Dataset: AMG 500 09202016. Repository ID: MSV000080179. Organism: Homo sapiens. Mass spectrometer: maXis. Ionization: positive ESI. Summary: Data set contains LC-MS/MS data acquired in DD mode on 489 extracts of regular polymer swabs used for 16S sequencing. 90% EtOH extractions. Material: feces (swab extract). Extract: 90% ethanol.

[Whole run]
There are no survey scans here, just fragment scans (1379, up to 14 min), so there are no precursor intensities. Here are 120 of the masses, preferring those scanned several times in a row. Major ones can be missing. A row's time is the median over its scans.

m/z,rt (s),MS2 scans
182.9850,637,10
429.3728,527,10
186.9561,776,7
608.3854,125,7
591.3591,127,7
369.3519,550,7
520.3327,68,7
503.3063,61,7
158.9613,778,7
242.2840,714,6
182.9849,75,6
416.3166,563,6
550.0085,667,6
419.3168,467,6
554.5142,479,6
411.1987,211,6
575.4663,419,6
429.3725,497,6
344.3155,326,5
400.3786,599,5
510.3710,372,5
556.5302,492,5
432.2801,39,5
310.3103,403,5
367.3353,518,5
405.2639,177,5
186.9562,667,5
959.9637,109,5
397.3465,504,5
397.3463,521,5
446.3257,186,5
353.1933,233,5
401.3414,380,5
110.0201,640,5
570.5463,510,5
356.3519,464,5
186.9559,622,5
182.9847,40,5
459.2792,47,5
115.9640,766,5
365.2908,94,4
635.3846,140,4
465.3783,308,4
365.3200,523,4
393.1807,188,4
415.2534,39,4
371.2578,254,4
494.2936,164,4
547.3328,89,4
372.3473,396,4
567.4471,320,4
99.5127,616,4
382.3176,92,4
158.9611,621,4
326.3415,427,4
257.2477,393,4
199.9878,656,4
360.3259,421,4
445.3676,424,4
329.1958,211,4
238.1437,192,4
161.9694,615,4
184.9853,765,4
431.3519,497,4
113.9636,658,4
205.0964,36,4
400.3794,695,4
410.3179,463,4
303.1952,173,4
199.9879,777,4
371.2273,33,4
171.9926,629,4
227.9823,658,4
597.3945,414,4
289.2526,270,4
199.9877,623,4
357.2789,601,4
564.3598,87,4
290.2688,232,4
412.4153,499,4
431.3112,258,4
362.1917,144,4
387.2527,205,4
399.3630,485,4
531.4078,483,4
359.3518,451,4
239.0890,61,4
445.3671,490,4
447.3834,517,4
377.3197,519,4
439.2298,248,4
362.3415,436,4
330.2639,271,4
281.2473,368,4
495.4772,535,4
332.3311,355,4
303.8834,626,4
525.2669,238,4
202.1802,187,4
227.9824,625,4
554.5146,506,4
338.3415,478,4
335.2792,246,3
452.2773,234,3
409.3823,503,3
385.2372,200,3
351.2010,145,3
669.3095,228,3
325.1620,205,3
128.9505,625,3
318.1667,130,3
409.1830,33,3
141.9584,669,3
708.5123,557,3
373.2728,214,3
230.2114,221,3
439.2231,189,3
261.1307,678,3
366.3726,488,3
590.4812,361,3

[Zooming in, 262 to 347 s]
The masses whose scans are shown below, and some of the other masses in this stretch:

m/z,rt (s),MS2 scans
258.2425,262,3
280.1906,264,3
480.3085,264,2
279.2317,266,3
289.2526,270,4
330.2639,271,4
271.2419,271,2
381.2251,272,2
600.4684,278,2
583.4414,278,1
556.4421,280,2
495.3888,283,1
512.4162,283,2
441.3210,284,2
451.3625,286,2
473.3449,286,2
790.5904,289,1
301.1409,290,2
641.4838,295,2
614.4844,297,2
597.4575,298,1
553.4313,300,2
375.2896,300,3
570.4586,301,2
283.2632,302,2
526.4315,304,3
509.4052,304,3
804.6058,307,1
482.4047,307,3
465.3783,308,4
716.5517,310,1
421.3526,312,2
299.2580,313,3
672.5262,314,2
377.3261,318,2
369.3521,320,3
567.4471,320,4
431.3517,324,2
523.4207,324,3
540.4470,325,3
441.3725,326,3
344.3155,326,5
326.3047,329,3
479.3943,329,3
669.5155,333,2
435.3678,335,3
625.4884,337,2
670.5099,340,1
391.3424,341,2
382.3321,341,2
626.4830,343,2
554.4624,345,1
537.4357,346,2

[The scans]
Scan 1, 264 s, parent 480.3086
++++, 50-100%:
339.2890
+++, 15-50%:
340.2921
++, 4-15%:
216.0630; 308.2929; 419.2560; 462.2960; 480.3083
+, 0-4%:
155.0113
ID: [M+H]+ of LPE 18:1, C23H46NO7P (rule-based lipid annotation). Double-bond position and branching are not determined.
Assigned peaks:
- 480.3083: C23H47NO7P+ (precursor)
- 462.2960: C23H45NO6P+ (H2O lost)
- 419.2560: C21H40O6P+ (C2H7NO lost)
- 339.2890: C21H39O3+ (C2H8NO4P lost)
- 216.0630: C5H15NO6P+

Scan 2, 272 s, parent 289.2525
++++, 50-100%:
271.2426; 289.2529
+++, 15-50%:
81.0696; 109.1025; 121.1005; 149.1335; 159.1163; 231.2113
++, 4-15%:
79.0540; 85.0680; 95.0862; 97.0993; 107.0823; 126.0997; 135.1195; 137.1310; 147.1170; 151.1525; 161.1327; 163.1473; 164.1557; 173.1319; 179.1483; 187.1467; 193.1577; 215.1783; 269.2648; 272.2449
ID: The ion is C20H33O+.
Assigned peaks:
- 289.2529: C20H33O+ (precursor)
- 271.2426: C20H31+ (H2O lost)
- 231.2113: C17H27+ (C3H6O lost)
- 193.1577: C13H21O+ (C7H12 lost)
- 173.1319: C13H17+ (C7H16O lost)
- 163.1473: C12H19+ (C8H14O lost)
- 161.1327: C12H17+ (C8H16O lost)
- 159.1163: C12H15+ (C8H18O lost)
- 147.1170: C11H15+ (C9H18O lost)
- 121.1005: C9H13+ (C11H20O lost)
- 95.0862: C7H11+ (C13H22O lost)
- 81.0696: C6H9+
- 79.0540: C6H7+

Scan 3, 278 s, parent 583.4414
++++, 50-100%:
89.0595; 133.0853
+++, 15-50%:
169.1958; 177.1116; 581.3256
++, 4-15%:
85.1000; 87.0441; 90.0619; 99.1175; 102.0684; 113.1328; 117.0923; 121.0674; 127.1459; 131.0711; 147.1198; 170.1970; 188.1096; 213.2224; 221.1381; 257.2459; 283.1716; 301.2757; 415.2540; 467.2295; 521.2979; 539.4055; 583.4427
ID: [M+H]+ of C30H62O10: Polidocanol, CCCCCCCCCCCCOCCOCCOCCOCCOCCOCCOCCOCCOCCO, or an isomer much like it. Likely class: Organooxygen compounds.
Assigned peaks:
- 583.4427: C30H63O10+ (precursor)
- 415.2540: C18H39O10+ (C12H24 lost)
- 221.1381: C10H21O5+
- 177.1116: C8H17O4+
- 169.1958: C12H25+
- 133.0853: C6H13O3+
- 131.0711: C6H11O3+
- 113.1328: C8H17+
- 99.1175: C7H15+
- 89.0595: C4H9O2+
- 87.0441: C4H7O2+
Chance of each structure for C30H62O10 [M+H]+:
- Polidocanol, CCCCCCCCCCCCOCCOCCOCCOCCOCCOCCOCCOCCOCCO, p=0.47
- none of these, p=0.53

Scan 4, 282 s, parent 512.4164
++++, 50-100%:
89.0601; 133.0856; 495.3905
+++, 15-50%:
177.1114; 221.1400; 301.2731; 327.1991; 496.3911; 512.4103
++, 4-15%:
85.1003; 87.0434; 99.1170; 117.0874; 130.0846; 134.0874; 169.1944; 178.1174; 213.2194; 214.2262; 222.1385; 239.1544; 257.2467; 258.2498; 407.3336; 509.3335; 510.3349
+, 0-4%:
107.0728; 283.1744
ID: [M+NH4]+ of C26H54O8; a weak lead is Dodecylheptaglycol, CCCCCCCCCCCCOCCOCCOCCOCCOCCOCCOCCO or something close to it. Likely class: Organooxygen compounds.
Assigned peaks:
- 512.4103: C26H58NO8+ (precursor)
- 495.3905: C26H55O8+ (NH3 lost)
- 257.2467: C16H33O2+
- 221.1400: C13H19NO2+•
- 177.1114: C8H17O4+
- 169.1944: C12H25+
- 133.0856: C6H13O3+
- 99.1170: C7H15+
- 89.0601: C4H9O2+
- 87.0434: C4H7O2+
- 85.1003: C6H13+

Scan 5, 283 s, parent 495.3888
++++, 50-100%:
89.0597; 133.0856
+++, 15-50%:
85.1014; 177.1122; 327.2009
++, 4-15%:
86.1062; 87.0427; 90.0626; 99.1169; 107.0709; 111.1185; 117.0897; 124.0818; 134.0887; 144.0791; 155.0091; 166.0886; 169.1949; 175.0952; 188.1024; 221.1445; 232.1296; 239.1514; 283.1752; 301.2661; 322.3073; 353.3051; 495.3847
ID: Comes out with scan 4, and the two masses fit one molecule, C26H54O8, as [M+NH4]+ there and [M+H]+ here. The ion is then C26H55O8+.
Assigned peaks:
- 495.3847: C26H55O8+ (precursor)
- 327.2009: C14H31O8+ (C12H24 lost)
- 283.1752: C12H27O7+
- 177.1122: C8H17O4+
- 169.1949: C12H25+
- 133.0856: C6H13O3+
- 107.0709: C4H11O3+
- 99.1169: C7H15+
- 89.0597: C4H9O2+
- 85.1014: C6H13+
Chance of each structure for C26H54O8 [M+H]+:
- Dodecylheptaglycol, CCCCCCCCCCCCOCCOCCOCCOCCOCCOCCOCCO, p=0.49
- none of these, p=0.51

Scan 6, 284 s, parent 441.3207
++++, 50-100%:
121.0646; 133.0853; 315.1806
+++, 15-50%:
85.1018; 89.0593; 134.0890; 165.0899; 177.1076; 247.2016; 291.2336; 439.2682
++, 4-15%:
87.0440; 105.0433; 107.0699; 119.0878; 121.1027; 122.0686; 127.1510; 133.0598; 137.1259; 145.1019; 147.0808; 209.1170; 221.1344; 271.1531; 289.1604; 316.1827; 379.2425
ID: Likely formula C25H44O6 ([M+H]+, ion C25H45O6+).
Assigned peaks:
- 315.1806: C16H27O6+ (C9H18 lost)
- 271.1531: C14H23O5+ (C11H22O lost)
- 209.1170: C12H17O3+
- 147.0808: C10H11O+
- 145.1019: C11H13+
- 121.0646: C8H9O+
- 107.0699: C4H11O3+
- 87.0440: C4H7O2+
- 85.1018: C6H13+
Chance of each structure for C25H44O6 [M+H]+:
- CCCCCCC(C)(C)c1ccc(OCCOCCOCCOCCOCCO)cc1, p=0.23
- CCCCCCCCCc1ccc(OCCOCCOCCOCCOCCO)cc1, p=0.22
- none of these, p=0.55

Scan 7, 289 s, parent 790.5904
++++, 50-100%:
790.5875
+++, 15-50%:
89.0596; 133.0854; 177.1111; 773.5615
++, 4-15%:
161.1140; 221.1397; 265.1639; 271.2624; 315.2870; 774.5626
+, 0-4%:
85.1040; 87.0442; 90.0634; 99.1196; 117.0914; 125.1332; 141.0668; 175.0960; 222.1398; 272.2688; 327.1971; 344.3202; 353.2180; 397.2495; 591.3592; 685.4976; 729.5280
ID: Likely formula C39H80O14 ([M+NH4]+, ion C39H84NO14+). Likely class: Organooxygen compounds.
Assigned peaks:
- 790.5875: C39H84NO14+ (precursor)
- 773.5615: C39H81O14+ (NH3 lost)
- 591.3592: C26H55O14+ (C13H29N lost)
- 353.2180: C16H33O8+
- 271.2624: C17H35O2+
- 265.1639: C12H25O6+
- 177.1111: C8H17O4+
- 175.0960: C8H15O4+
- 133.0854: C6H13O3+
- 125.1332: C9H17+
- 117.0914: C6H13O2+
- 89.0596: C4H9O2+
- 87.0442: C4H7O2+
Chance of each structure for C39H80O14 [M+NH4]+:
- CCCCCCCCCCCCCOCCOCCOCCOCCOCCOCCOCCOCCOCCOCCOCCOCCOCCO, p=0.37
- CC(C)CCCCCCCCCCOCCOCCOCCOCCOCCOCCOCCOCCOCCOCCOCCOCCOCCO, p=0.06
- none of these, p=0.57

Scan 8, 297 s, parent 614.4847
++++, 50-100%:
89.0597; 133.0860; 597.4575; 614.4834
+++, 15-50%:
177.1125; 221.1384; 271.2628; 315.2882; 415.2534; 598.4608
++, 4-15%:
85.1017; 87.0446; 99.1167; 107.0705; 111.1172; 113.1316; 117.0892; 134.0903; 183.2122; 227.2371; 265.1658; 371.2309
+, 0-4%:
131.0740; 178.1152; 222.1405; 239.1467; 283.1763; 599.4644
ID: [M+NH4]+ of C31H64O10; a weak lead is CCCCCCCCCCCCCOCCOCCOCCOCCOCCOCCOCCOCCOCCO or something close to it.
Assigned peaks:
- 614.4834: C31H68NO10+ (precursor)
- 597.4575: C31H65O10+ (NH3 lost)
- 415.2534: C18H39O10+ (C13H29N lost)
- 315.2882: C19H39O3+
- 271.2628: C17H35O2+
- 227.2371: C15H31O+
- 221.1384: C10H21O5+
- 177.1125: C8H17O4+
- 133.0860: C6H13O3+
- 113.1316: C8H17+
- 111.1172: C8H15+
- 107.0705: C4H11O3+
- 99.1167: C7H15+
- 89.0597: C4H9O2+
- 87.0446: C4H7O2+
- 85.1017: C6H13+
Chance of each structure for C31H64O10 [M+NH4]+:
- CCCCCCCCCCCCCOCCOCCOCCOCCOCCOCCOCCOCCOCCO, p=0.37
- CC(C)CCCCCCCCCCOCCOCCOCCOCCOCCOCCOCCOCCOCCO, p=0.06
- CCCCCCCCCCC(C)COCCOCCOCCOCCOCCOCCOCCOCCOCCO, p=0.04
- none of these, p=0.53

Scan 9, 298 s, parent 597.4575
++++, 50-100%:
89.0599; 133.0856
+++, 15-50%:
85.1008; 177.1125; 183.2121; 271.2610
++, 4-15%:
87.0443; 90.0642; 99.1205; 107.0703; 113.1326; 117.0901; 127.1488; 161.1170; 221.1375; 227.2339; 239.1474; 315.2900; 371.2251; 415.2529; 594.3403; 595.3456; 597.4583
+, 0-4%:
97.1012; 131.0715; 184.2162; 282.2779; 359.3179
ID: Elutes with scan 8, and the two masses fit one molecule, C31H64O10, as [M+NH4]+ there and [M+H]+ here. That would make the ion C31H65O10+.
Assigned peaks:
- 597.4583: C31H65O10+ (precursor)
- 415.2529: C18H39O10+ (C13H26 lost)
- 315.2900: C19H39O3+
- 221.1375: C10H21O5+
- 177.1125: C8H17O4+
- 161.1170: C8H17O3+
- 133.0856: C6H13O3+
- 127.1488: C9H19+
- 117.0901: C6H13O2+
- 113.1326: C8H17+
- 107.0703: C4H11O3+
- 89.0599: C4H9O2+
- 87.0443: C4H7O2+
- 85.1008: C6H13+
Chance of each structure for C31H64O10 [M+H]+:
- CCCCCCCCCCCCCOCCOCCOCCOCCOCCOCCOCCOCCOCCO, p=0.23
- CC(C)CCCCCCCCCCOCCOCCOCCOCCOCCOCCOCCOCCOCCO, p=0.04
- CCCCCCCCCCC(C)COCCOCCOCCOCCOCCOCCOCCOCCOCCO, p=0.03
- none of these, p=0.70

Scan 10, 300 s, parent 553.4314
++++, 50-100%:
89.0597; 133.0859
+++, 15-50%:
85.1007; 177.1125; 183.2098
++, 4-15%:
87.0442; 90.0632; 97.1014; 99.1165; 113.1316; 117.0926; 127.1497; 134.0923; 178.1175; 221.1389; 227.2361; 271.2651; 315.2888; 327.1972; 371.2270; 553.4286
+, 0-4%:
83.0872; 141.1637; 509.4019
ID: Likely formula C29H60O9 ([M+H]+, ion C29H61O9+).
Assigned peaks:
- 553.4286: C29H61O9+ (precursor)
- 371.2270: C16H35O9+ (C13H26 lost)
- 315.2888: C19H39O3+
- 227.2361: C15H31O+
- 221.1389: C10H21O5+
- 183.2098: C13H27+
- 177.1125: C8H17O4+
- 133.0859: C6H13O3+
- 113.1316: C8H17+
- 99.1165: C7H15+
- 97.1014: C7H13+
- 89.0597: C4H9O2+
- 87.0442: C4H7O2+
- 85.1007: C6H13+
Chance of each structure for C29H60O9 [M+H]+:
- CCCCCCCCCCCCCOCCOCCOCCOCCOCCOCCOCCOCCO, p=0.36
- CC(C)CCCCCCCCCCOCCOCCOCCOCCOCCOCCOCCOCCO, p=0.05
- none of these, p=0.59

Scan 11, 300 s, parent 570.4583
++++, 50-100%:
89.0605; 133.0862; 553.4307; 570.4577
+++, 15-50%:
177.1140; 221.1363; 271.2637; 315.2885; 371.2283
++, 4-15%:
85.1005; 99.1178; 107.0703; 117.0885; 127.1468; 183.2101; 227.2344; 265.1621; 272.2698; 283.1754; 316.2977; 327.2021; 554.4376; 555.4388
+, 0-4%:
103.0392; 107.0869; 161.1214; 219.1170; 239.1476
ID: Appears at about the same time as scan 10, and together they fit one molecule, C29H60O9, as [M+H]+ there and [M+NH4]+ here. So this ion is probably C29H64NO9+.
Assigned peaks:
- 570.4577: C29H64NO9+ (precursor)
- 553.4307: C29H61O9+ (NH3 lost)
- 371.2283: C16H35O9+ (C13H29N lost)
- 327.2021: C14H31O8+
- 283.1754: C12H27O7+
- 271.2637: C17H35O2+
- 183.2101: C13H27+
- 177.1140: C11H15NO+•
- 133.0862: C6H13O3+
- 107.0703: C4H11O3+
- 89.0605: C4H9O2+
- 85.1005: C6H13+

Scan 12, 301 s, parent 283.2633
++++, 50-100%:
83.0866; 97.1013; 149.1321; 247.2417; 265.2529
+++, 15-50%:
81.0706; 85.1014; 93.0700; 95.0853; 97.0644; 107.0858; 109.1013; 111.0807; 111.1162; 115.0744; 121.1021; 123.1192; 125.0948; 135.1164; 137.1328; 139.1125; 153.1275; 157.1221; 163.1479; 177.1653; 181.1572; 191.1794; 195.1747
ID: The ion is C18H35O2+.
Assigned peaks:
- 265.2529: C18H33O+ (H2O lost)
- 247.2417: C18H31+ (2 H2O lost)
- 195.1747: C13H23O+ (C5H12O lost)
- 157.1221: C9H17O2+ (C9H18 lost)
- 153.1275: C10H17O+ (C8H18O lost)
- 149.1321: C11H17+
- 139.1125: C9H15O+ (C9H20O lost)
- 137.1328: C10H17+ (C8H18O2 lost)
- 135.1164: C10H15+
- 121.1021: C9H13+
- 115.0744: C6H11O2+ (C12H24 lost)
- 111.1162: C8H15+ (C10H20O2 lost)
- 111.0807: C7H11O+ (C11H24O lost)
- 109.1013: C8H13+ (C10H22O2 lost)
- 107.0858: C8H11+
- 97.1013: C7H13+ (C11H22O2 lost)
- 97.0644: C6H9O+ (C12H26O lost)
- 95.0853: C7H11+ (C11H24O2 lost)
- 93.0700: C7H9+
- 85.1014: C6H13+ (C12H22O2 lost)
- 81.0706: C6H9+

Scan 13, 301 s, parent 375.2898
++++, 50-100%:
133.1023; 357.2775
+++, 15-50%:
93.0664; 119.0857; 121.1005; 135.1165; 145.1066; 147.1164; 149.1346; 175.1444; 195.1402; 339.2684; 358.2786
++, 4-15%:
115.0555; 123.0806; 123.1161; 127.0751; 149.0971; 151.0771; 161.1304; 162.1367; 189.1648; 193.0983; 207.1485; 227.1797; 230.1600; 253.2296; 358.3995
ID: The ion is C24H39O3+. Likely class: Steroids and steroid derivatives.
Assigned peaks:
- 357.2775: C24H37O2+ (H2O lost)
- 339.2684: C24H35O+ (2 H2O lost)
- 227.1797: C17H23+ (C7H16O3 lost)
- 147.1164: C11H15+
- 135.1165: C10H15+
- 127.0751: C7H11O2+
- 123.1161: C9H15+
- 123.0806: C8H11O+
- 121.1005: C9H13+
- 119.0857: C9H11+

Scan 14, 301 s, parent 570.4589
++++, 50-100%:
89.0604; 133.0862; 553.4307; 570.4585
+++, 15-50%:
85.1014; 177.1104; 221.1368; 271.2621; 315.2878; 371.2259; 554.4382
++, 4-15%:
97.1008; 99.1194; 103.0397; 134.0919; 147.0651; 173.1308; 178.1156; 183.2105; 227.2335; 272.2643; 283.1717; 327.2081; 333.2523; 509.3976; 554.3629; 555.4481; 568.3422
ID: Appears at about the same time as scan 10, and together they fit one molecule, C29H60O9, as [M+H]+ there and [M+NH4]+ here. That would make the ion C29H64NO9+.
Assigned peaks:
- 570.4585: C29H64NO9+ (precursor)
- 553.4307: C29H61O9+ (NH3 lost)
- 271.2621: C17H35O2+
- 183.2105: C13H27+
- 147.0651: C6H11O4+
- 133.0862: C6H13O3+
- 103.0397: C4H7O3+
- 97.1008: C7H13+
- 89.0604: C4H9O2+
- 85.1014: C6H13+
Chance of each structure for C29H60O9 [M+NH4]+:
- CCCCCCCCCCCCCOCCOCCOCCOCCOCCOCCOCCOCCO, p=0.33
- CC(C)CCCCCCCCCCOCCOCCOCCOCCOCCOCCOCCOCCO, p=0.07
- none of these, p=0.60

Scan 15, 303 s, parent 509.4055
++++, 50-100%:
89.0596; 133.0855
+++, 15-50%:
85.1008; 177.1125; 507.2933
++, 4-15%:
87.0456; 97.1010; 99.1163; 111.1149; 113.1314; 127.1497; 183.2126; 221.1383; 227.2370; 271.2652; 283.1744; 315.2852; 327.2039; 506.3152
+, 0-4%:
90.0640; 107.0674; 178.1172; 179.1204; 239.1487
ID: Likely formula C27H56O8 ([M+H]+, ion C27H57O8+). Likely class: Organooxygen compounds.
Assigned peaks:
- 283.1744: C12H27O7+
- 227.2370: C15H31O+
- 99.1163: C7H15+
- 97.1010: C7H13+
- 85.1008: C6H13+
Chance of each structure for C27H56O8 [M+H]+:
- CCCCCCCCCCCCCOCCOCCOCCOCCOCCOCCOCCO, p=0.13
- CC(C)CCCCCCCCCCOCCOCCOCCOCCOCCOCCOCCO, p=0.09
- none of these, p=0.78

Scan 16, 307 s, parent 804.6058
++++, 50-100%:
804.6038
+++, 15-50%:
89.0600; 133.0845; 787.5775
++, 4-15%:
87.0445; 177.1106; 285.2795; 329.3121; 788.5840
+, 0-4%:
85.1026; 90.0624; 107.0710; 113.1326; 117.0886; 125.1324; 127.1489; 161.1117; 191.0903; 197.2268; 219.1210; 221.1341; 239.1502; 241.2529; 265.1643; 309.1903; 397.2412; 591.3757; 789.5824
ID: Ion formula probably C40H86NO14+. This ion alone may not settle the call.
Assigned peaks:
- 804.6038: C40H86NO14+ (precursor)
- 787.5775: C40H83O14+ (NH3 lost)
- 309.1903: C14H29O7+
- 285.2795: C18H37O2+
- 265.1643: C12H25O6+
- 241.2529: C16H33O+
- 197.2268: C14H29+
- 127.1489: C9H19+
- 125.1324: C9H17+
- 113.1326: C8H17+
- 107.0710: C4H11O3+
- 89.0600: C4H9O2+
- 87.0445: C4H7O2+

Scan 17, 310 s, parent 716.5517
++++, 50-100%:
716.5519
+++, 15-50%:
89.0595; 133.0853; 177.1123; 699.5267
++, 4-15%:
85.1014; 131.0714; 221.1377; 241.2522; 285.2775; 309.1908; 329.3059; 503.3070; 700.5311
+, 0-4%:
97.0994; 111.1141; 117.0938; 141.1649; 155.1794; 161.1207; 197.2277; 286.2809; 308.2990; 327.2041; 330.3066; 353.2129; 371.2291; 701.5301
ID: [M+NH4]+ of C36H74O12; a weak lead is CCCCCCCCCCCCCCOCCOCCOCCOCCOCCOCCOCCOCCOCCOCCOCCO or something close to it.
Assigned peaks:
- 716.5519: C36H78NO12+ (precursor)
- 699.5267: C36H75O12+ (NH3 lost)
- 503.3070: C22H47O12+
- 329.3059: C20H41O3+
- 309.1908: C14H29O7+
- 241.2522: C16H33O+
- 221.1377: C10H21O5+
- 177.1123: C8H17O4+
- 155.1794: C11H23+
- 133.0853: C6H13O3+
- 89.0595: C4H9O2+
- 85.1014: C6H13+
Chance of each structure for C36H74O12 [M+NH4]+:
- CCCCCCCCCCCCCCOCCOCCOCCOCCOCCOCCOCCOCCOCCOCCOCCO, p=0.26
- none of these, p=0.74

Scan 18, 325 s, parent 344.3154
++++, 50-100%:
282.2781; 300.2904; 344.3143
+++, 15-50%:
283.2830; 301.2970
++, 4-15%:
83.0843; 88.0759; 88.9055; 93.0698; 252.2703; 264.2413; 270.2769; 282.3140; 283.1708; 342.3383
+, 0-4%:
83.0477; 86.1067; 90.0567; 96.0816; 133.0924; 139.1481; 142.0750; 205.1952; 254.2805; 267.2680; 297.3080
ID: The ion is C20H42NO3+.
Assigned peaks:
- 344.3143: C20H42NO3+ (precursor)
- 300.2904: C18H38NO2+ (C2H4O lost)
- 282.2781: C18H36NO+ (C2H6O2 lost)
- 93.0698: C7H9+
- 88.0759: C4H10NO+
Chance of each structure for C20H41NO3 [M+H]+:
- 4-(hydroxymethyl)-2-methyl-6-tetradecyl-1,3-oxazinan-5-ol, CCCCCCCCCCCCCCC1OC(C)NC(CO)C1O, p=0.10
- none of these, p=0.90

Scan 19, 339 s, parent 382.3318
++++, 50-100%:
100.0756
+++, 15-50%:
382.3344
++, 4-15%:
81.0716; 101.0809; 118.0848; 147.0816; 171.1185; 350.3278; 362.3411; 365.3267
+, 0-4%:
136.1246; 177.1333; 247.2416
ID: Tentative formulas, best first: C23H44NO3+, score 0.10. Low-mass fragments fit 100.0756 C5H10NO+.

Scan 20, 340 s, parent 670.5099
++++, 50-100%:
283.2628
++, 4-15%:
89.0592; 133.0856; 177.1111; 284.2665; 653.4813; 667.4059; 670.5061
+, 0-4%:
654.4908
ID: Likely formula C34H68O11 ([M+NH4]+, ion C34H72NO11+).
Assigned peaks:
- 670.5061: C34H72NO11+ (precursor)
- 653.4813: C34H69O11+ (NH3 lost)
- 283.2628: C18H35O2+
- 177.1111: C8H17O4+
- 133.0856: C6H13O3+
- 89.0592: C4H9O2+
Chance of each structure for C34H68O11 [M+NH4]+:
- CCCCCCCCCCCCCCCC(=O)OCCOCCOCCOCCOCCOCCOCCOCCOCCO, p=0.61
- none of these, p=0.39

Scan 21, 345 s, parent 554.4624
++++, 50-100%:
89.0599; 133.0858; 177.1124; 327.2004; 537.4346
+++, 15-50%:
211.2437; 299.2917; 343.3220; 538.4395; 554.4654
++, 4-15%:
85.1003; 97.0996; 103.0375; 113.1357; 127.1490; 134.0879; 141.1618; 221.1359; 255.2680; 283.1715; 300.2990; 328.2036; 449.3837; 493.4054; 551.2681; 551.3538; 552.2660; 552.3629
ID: The ion is C29H64NO8+. This ion alone may not settle the call.
Assigned peaks:
- 554.4654: C29H64NO8+ (precursor)
- 537.4346: C29H61O8+ (NH3 lost)
- 449.3837: C25H53O6+ (C4H11NO2 lost)
- 327.2004: C14H31O8+
- 255.2680: C17H35O+
- 127.1490: C9H19+
- 85.1003: C6H13+

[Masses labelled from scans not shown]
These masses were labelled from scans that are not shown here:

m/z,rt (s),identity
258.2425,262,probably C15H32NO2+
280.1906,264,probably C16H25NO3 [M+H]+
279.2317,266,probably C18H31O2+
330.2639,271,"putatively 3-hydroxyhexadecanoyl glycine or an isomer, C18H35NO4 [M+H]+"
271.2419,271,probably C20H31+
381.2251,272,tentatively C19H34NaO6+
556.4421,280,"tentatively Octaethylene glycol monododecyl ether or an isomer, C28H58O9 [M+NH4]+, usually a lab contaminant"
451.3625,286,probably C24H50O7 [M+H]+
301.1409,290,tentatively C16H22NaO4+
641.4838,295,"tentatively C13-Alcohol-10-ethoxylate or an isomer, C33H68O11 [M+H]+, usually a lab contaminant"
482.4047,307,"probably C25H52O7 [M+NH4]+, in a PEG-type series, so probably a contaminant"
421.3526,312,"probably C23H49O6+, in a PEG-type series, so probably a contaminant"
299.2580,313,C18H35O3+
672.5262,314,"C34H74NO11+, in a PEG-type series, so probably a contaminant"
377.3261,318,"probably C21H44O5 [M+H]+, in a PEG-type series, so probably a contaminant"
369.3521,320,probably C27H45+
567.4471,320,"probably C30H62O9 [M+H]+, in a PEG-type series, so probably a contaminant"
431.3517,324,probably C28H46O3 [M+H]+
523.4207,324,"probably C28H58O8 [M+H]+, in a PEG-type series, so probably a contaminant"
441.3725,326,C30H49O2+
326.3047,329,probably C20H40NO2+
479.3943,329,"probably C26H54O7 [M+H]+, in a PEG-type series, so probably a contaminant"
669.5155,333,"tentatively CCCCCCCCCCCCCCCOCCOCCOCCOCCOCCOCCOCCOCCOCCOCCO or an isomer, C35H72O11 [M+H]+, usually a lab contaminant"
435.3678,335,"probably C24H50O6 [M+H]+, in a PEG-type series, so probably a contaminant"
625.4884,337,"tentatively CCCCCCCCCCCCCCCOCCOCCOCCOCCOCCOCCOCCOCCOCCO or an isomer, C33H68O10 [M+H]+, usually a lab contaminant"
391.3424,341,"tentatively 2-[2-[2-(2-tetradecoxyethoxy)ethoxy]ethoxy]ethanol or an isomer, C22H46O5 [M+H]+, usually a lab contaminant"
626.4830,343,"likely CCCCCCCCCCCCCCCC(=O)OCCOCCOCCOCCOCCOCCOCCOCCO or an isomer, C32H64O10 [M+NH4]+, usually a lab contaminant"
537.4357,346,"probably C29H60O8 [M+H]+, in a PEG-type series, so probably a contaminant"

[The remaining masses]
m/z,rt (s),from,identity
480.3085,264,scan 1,"LPE 18:1, C23H46NO7P [M+H]+"
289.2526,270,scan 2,C20H33O+
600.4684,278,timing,"probably [M+NH4]+ of the molecule that gives 583.4414 (Polidocanol or an isomer), usually a lab contaminant"
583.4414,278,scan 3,"Polidocanol or an isomer, C30H62O10 [M+H]+, usually a lab contaminant"
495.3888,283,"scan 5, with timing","probably [M+H]+ of the molecule that gives 512.4162 (tentatively Dodecylheptaglycol or an isomer), usually a lab contaminant"
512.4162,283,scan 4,"tentatively Dodecylheptaglycol or an isomer, C26H54O8 [M+NH4]+, usually a lab contaminant"
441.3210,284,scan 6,probably C25H44O6 [M+H]+
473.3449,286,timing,probably [M+Na]+ of the molecule that gives 451.3625 (C24H50O7)
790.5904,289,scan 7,probably C39H80O14 [M+NH4]+
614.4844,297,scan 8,"tentatively CCCCCCCCCCCCCOCCOCCOCCOCCOCCOCCOCCOCCOCCO or an isomer, C31H64O10 [M+NH4]+, usually a lab contaminant"
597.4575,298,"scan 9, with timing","probably [M+H]+ of the molecule that gives 614.4844 (tentatively CCCCCCCCCCCCCOCCOCCOCCOCCOCCOCCOCCOCCOCCO or an isomer), usually a lab contaminant"
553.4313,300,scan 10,"probably C29H60O9 [M+H]+, in a PEG-type series, so probably a contaminant"
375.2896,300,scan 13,C24H39O3+
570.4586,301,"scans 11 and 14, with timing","probably [M+NH4]+ of the molecule that gives 553.4313 (C29H60O9), in a PEG-type series, so probably a contaminant"
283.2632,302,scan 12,C18H35O2+
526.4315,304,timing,"probably [M+NH4]+ of the molecule that gives 509.4052 (C27H56O8), in a PEG-type series, so probably a contaminant"
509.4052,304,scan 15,"probably C27H56O8 [M+H]+, in a PEG-type series, so probably a contaminant"
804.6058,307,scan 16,tentatively C40H86NO14+
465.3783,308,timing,"probably [M+H]+ of the molecule that gives 482.4047 (C25H52O7), in a PEG-type series, so probably a contaminant"
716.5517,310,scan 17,"tentatively CCCCCCCCCCCCCCOCCOCCOCCOCCOCCOCCOCCOCCOCCOCCOCCO or an isomer, C36H74O12 [M+NH4]+, usually a lab contaminant"
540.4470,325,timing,"probably [M+NH4]+ of the molecule that gives 523.4207 (C28H58O8), in a PEG-type series, so probably a contaminant"
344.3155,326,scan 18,C20H42NO3+
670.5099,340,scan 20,probably C34H68O11 [M+NH4]+
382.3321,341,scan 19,no label
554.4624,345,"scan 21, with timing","probably [M+NH4]+ of the molecule that gives 537.4357 (C29H60O8), in a PEG-type series, so probably a contaminant"

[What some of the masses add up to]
- At 278 s, 2 masses probably come from one molecule, Polidocanol or an isomer (C30H62O10), usually a lab contaminant: 583.4414 [M+H]+ and 600.4684 [M+NH4]+.
- At 283 s, 2 masses probably come from one molecule, tentatively Dodecylheptaglycol or an isomer (C26H54O8), usually a lab contaminant: 512.4162 [M+NH4]+ and 495.3888 [M+H]+.
- At 286 s, 2 masses probably come from one molecule, C24H50O7: 451.3625 [M+H]+ and 473.3449 [M+Na]+.
- At 297 s, 2 masses probably come from one molecule, tentatively CCCCCCCCCCCCCOCCOCCOCCOCCOCCOCCOCCOCCOCCO or an isomer (C31H64O10), usually a lab contaminant: 614.4844 [M+NH4]+ and 597.4575 [M+H]+.
- At 300 s, 2 masses probably come from one molecule, C29H60O9, in a PEG-type series, so probably a contaminant: 553.4313 [M+H]+ and 570.4586 [M+NH4]+.
- At 304 s, 2 masses probably come from one molecule, C27H56O8, in a PEG-type series, so probably a contaminant: 509.4052 [M+H]+ and 526.4315 [M+NH4]+.
- At 307 s, 2 masses probably come from one molecule, C25H52O7, in a PEG-type series, so probably a contaminant: 482.4047 [M+NH4]+ and 465.3783 [M+H]+.
- At 324 s, 2 masses probably come from one molecule, C28H58O8, in a PEG-type series, so probably a contaminant: 523.4207 [M+H]+ and 540.4470 [M+NH4]+.
- At 346 s, 2 masses probably come from one molecule, C29H60O8, in a PEG-type series, so probably a contaminant: 537.4357 [M+H]+ and 554.4624 [M+NH4]+.